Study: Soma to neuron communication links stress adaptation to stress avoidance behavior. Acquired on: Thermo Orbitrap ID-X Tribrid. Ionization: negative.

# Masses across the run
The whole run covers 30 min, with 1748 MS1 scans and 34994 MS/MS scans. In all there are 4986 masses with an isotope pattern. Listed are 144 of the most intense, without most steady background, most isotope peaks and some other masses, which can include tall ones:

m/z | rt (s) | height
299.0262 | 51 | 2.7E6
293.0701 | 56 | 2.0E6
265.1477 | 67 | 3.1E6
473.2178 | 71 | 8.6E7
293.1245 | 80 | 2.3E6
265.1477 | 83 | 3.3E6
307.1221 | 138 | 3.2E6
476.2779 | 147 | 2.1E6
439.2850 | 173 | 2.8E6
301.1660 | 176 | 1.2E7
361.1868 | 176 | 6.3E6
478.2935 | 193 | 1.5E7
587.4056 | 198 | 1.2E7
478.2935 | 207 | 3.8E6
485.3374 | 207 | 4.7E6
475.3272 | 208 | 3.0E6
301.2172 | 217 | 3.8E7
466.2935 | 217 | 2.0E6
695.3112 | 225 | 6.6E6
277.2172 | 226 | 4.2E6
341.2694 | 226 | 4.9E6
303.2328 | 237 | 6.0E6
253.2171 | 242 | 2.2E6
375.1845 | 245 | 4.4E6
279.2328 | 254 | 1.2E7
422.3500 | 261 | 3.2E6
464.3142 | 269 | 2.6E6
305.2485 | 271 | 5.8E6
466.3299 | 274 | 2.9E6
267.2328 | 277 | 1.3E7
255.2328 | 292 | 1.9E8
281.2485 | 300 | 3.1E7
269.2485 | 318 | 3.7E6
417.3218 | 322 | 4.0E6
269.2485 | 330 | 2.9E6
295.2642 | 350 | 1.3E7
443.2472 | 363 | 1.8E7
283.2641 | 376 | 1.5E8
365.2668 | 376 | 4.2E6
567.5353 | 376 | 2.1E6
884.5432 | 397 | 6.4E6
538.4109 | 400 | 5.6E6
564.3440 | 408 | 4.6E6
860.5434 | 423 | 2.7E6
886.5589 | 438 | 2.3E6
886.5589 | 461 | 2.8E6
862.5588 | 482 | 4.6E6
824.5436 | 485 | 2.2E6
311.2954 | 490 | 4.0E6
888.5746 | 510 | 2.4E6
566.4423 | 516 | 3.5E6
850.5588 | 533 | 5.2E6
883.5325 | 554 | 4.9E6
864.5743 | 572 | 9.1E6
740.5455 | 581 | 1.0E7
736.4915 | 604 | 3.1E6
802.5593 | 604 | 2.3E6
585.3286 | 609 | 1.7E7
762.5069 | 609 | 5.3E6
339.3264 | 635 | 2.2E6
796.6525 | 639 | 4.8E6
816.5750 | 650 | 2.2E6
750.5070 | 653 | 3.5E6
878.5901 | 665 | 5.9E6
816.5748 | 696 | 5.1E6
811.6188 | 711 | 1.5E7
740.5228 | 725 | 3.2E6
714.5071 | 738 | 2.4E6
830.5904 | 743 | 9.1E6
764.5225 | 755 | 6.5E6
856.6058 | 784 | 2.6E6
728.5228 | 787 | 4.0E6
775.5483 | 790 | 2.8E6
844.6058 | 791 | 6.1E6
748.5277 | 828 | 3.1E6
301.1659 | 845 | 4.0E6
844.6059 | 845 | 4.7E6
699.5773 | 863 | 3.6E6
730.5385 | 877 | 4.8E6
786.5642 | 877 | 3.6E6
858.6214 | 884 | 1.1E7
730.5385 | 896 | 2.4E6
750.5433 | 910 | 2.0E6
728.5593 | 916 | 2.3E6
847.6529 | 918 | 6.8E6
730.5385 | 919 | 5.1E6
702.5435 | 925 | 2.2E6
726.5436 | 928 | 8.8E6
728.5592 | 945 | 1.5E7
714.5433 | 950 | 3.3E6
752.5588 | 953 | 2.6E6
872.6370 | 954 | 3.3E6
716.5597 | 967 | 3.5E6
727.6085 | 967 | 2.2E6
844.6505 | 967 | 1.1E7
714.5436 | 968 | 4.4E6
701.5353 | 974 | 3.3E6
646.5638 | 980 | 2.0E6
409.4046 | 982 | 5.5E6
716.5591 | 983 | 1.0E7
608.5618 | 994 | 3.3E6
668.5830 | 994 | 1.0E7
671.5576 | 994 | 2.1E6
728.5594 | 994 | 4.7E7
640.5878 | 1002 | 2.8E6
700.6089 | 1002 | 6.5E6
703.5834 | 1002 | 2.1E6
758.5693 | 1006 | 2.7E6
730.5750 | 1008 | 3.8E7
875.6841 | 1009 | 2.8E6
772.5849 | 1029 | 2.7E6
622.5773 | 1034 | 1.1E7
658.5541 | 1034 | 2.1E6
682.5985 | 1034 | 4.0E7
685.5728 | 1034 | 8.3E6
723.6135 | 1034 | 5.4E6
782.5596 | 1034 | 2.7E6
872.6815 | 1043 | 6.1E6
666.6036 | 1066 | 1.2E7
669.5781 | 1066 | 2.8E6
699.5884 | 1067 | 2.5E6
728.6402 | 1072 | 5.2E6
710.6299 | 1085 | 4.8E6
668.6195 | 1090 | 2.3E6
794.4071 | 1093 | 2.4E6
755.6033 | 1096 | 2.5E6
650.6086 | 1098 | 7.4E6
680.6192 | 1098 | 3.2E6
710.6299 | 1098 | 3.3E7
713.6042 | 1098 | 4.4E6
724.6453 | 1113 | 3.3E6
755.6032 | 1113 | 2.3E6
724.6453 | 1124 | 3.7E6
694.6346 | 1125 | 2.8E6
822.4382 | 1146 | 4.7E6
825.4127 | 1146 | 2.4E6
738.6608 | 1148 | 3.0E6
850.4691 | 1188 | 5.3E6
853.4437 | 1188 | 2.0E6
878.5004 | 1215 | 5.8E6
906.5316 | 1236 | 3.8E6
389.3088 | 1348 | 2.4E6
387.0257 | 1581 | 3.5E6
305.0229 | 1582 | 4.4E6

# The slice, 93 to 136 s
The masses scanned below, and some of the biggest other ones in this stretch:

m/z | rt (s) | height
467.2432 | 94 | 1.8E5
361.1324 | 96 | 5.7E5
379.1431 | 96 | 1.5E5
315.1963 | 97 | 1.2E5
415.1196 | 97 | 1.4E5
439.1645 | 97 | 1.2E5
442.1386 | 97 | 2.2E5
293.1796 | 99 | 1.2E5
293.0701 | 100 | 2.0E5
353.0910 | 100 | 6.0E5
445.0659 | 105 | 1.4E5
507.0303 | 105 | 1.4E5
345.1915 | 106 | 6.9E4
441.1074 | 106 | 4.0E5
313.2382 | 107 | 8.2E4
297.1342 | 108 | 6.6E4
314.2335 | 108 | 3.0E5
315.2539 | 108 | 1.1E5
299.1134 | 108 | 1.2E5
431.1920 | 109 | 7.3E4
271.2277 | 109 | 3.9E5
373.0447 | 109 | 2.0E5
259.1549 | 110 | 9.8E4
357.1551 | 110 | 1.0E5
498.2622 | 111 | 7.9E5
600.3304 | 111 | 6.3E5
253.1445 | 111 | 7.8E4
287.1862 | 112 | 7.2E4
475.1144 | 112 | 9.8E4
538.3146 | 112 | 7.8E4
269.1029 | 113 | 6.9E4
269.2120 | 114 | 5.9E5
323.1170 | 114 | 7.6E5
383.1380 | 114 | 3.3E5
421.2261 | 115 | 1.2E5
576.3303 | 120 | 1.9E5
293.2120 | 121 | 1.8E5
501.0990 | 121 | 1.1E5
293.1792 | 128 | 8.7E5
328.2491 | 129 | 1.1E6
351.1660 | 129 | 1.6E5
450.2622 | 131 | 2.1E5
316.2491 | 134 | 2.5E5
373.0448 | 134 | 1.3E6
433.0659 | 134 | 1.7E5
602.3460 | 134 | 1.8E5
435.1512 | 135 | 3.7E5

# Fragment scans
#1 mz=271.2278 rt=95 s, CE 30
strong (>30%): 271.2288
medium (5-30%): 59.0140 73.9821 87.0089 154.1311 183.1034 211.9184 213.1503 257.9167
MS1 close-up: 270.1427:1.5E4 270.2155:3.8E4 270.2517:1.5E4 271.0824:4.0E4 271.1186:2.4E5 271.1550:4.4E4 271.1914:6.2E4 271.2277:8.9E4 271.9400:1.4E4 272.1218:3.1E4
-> Ion formula probably C16H31O3-. The spectrum may be mixed.

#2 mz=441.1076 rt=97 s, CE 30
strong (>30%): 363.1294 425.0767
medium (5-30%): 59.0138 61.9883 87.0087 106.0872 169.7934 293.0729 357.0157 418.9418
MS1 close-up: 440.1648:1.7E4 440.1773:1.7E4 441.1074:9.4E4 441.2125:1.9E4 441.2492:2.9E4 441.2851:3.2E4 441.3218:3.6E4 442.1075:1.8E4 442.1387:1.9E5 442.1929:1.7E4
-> No confident match or formula. The spectrum may be mixed.

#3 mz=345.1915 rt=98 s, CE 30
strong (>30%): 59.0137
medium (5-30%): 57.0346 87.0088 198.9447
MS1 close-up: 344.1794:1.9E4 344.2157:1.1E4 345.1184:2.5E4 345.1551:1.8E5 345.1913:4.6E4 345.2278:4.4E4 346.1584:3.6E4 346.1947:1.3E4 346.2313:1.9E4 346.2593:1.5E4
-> Ion formula probably C17H29O7-. The spectrum may be mixed.
Fragment ions: m/z 57.0346 C3H5O-; m/z 59.0137 C2H3O2-; m/z 87.0088 C3H3O3-

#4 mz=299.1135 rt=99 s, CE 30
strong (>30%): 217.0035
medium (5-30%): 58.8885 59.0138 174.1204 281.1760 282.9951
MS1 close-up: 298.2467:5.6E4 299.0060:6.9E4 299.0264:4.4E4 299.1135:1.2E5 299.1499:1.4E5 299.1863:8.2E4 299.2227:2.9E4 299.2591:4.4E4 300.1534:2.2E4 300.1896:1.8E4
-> Ion formula probably C14H19O7-. Another ion of the same compound would help confirm this. Much of the strong signal is not assigned to this ion. The spectrum may be mixed.

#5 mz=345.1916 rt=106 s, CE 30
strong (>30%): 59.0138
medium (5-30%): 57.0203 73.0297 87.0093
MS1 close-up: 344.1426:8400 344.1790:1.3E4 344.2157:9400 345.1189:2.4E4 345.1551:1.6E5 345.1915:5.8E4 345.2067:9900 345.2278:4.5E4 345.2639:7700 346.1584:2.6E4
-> The ion is C17H29O7-.
Fragment ions: m/z 59.0138 C2H3O2-; m/z 73.0297 C3H5O2-; m/z 87.0093 C3H3O3-

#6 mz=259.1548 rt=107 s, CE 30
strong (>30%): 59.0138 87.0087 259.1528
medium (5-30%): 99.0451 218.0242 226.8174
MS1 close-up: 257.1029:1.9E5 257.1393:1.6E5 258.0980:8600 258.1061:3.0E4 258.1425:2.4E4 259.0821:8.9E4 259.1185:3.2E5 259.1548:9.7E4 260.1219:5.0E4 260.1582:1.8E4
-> The ion is C13H23O5-.
Fragment ions: m/z 59.0138 C2H3O2-; m/z 87.0087 C3H3O3-; m/z 99.0451 C5H7O2-; m/z 259.1528 precursor

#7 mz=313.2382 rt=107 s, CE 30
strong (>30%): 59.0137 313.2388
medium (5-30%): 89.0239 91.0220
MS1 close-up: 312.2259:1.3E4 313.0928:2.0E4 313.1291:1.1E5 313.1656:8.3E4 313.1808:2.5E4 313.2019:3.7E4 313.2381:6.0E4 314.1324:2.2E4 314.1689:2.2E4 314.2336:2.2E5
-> The ion is C18H33O4-. A better scan would help confirm this. The spectrum may be mixed.
Fragment ions: m/z 59.0137 C2H3O2-; m/z 89.0239 C3H5O3-; m/z 313.2388 precursor

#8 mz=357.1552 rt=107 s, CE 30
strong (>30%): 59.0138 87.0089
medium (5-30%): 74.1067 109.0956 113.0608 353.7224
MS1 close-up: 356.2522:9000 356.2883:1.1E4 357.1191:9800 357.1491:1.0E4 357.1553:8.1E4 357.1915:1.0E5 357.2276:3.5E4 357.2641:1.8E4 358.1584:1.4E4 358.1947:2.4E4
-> Ion formula probably C17H25O8-. The spectrum may be mixed.
Fragment ions: m/z 59.0138 C2H3O2-; m/z 87.0089 C3H3O3-; m/z 113.0608 C6H9O2-

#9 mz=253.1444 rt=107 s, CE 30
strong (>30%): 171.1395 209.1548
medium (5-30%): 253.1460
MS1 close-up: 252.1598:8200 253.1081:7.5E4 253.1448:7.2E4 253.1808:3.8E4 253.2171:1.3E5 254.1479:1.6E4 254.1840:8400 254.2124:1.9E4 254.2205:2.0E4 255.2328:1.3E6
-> Likely formula C14H22O4 ([M-H]-, ion C14H21O4-). A better scan would help confirm this. The spectrum may be mixed.
Candidates for C14H22O4 [M-H]-, with the chance of each: 0.23 C=C1C(=O)OC(CCCCCCCC)C1C(=O)O; 0.04 4-methyl-2-octyl-5-oxo-2H-furan-3-carboxylic acid, CCCCCCCCC1OC(=O)C(C)=C1C(=O)O; 0.73 none of these
Fragment ions: m/z 171.1395 C10H19O2-; m/z 209.1548 C13H21O2-; m/z 253.1460 precursor

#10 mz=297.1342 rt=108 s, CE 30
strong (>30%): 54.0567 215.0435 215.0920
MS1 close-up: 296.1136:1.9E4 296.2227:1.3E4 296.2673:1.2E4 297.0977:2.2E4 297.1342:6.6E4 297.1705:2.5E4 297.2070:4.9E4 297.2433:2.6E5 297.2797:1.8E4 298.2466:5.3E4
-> Ion formula probably C15H21O6-. A better scan would help confirm this. The spectrum may be mixed.

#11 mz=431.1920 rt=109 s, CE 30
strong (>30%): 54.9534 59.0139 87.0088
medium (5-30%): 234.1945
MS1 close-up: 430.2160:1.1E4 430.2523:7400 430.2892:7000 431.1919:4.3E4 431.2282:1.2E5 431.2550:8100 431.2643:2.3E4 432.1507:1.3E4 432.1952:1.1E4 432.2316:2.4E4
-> Ion formula probably C20H31O10-. The spectrum may be mixed.
Fragment ions: m/z 59.0139 C2H3O2-; m/z 87.0088 C3H3O3-

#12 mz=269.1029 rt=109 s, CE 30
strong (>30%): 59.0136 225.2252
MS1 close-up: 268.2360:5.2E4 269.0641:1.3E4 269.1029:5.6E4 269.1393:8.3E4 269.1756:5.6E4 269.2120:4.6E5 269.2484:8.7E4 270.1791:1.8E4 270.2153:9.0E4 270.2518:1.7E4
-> The ion is C13H17O6-. Another ion of the same compound would help confirm this.
Fragment ions: m/z 59.0136 C2H3O2-

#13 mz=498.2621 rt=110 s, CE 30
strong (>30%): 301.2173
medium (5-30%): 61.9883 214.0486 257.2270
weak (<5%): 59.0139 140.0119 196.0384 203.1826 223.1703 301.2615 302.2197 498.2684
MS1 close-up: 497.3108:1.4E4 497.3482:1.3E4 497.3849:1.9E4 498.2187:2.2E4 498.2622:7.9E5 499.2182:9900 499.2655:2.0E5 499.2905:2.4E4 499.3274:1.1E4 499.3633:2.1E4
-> LPE 20:5, C25H42NO7P, [M-H]-; lysophosphatidylethanolamine by its class-specific fragments. Double-bond position and branching are not determined.
Fragment ions: m/z 196.0384 C5H11NO5P-; m/z 214.0486 C5H13NO6P-; m/z 257.2270 C19H29-; m/z 301.2173 C20H29O2-; m/z 498.2684 precursor

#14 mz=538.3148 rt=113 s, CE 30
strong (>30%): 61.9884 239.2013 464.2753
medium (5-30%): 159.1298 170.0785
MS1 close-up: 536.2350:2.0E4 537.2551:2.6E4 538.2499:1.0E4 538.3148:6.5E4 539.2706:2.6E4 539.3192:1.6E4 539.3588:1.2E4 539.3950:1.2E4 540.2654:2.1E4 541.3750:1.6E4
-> The ion is C25H49NO9P-.
Fragment ions: m/z 239.2013 C15H27O2-

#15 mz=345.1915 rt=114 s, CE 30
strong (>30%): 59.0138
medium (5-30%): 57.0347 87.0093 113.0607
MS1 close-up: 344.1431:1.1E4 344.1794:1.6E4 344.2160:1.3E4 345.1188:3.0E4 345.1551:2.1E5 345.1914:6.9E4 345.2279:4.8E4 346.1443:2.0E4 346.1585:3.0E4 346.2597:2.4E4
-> The ion is C17H29O7-.
Fragment ions: m/z 57.0347 C3H5O-; m/z 59.0138 C2H3O2-; m/z 87.0093 C3H3O3-; m/z 113.0607 C6H9O2-

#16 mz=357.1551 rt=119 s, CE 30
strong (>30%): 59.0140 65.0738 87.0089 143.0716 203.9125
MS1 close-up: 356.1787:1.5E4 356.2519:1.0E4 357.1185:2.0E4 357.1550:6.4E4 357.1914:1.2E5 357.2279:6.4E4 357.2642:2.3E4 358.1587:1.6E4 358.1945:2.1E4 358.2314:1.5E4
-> Ion formula probably C17H25O8-. The spectrum may be mixed.
Fragment ions: m/z 59.0140 C2H3O2-; m/z 87.0089 C3H3O3-; m/z 143.0716 C7H11O3-

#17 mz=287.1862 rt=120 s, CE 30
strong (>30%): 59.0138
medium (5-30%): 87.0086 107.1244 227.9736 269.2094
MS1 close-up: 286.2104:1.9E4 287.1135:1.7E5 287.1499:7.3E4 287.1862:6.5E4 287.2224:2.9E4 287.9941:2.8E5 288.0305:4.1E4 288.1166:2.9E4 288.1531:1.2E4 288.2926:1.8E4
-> The ion is C15H27O5-. A better scan would help confirm this. The spectrum may be mixed.
Fragment ions: m/z 59.0138 C2H3O2-; m/z 87.0086 C3H3O3-

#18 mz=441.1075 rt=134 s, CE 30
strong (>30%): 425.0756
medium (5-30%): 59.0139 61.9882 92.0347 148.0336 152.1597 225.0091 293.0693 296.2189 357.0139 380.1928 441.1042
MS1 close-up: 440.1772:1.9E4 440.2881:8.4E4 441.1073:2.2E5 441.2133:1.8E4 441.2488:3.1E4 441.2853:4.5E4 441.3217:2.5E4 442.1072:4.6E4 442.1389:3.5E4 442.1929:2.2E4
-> No confident match or formula.

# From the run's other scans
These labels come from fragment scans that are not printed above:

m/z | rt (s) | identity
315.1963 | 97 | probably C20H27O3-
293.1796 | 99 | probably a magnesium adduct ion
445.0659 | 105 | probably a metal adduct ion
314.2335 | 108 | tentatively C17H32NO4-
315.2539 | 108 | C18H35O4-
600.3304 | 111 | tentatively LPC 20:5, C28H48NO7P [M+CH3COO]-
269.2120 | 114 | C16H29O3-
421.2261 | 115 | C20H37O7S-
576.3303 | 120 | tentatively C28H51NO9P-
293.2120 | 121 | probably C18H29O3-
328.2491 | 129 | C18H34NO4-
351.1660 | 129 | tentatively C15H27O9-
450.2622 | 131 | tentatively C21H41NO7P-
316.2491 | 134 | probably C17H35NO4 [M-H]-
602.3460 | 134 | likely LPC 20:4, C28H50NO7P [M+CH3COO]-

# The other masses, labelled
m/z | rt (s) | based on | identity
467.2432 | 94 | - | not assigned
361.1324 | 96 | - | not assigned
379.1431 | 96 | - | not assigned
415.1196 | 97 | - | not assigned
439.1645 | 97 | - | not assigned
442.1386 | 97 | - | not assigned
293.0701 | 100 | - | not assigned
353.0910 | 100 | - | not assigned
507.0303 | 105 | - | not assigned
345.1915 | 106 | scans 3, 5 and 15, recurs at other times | tentatively C17H29O7- (the spectrum may be mixed) (perhaps background, or a peak's tail)
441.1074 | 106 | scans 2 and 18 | not assigned
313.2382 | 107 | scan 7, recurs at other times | probably C18H33O4- (the spectrum may be mixed) (perhaps background, or a peak's tail)
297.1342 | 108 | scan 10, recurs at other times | tentatively C15H21O6- (the spectrum may be mixed) (perhaps background, or a peak's tail)
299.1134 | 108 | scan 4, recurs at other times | tentatively C14H19O7- (the spectrum may be mixed) (perhaps background, or a peak's tail)
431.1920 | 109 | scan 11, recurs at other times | tentatively C20H31O10- (the spectrum may be mixed) (perhaps background, or a peak's tail)
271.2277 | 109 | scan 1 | tentatively C16H31O3- (the spectrum may be mixed)
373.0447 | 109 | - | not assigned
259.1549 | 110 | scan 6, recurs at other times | C13H23O5- (perhaps background, or a peak's tail)
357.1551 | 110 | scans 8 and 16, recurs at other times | tentatively C17H25O8- (the spectrum may be mixed) (perhaps background, or a peak's tail)
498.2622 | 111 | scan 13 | LPE 20:5, C25H42NO7P [M-H]-
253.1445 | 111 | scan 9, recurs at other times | probably C14H22O4 [M-H]- (the spectrum may be mixed) (perhaps background, or a peak's tail)
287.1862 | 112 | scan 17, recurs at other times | probably C15H27O5- (the spectrum may be mixed) (perhaps background, or a peak's tail)
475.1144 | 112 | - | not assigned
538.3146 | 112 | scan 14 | C25H49NO9P-
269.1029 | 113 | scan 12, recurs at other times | probably C13H17O6- (perhaps background, or a peak's tail)
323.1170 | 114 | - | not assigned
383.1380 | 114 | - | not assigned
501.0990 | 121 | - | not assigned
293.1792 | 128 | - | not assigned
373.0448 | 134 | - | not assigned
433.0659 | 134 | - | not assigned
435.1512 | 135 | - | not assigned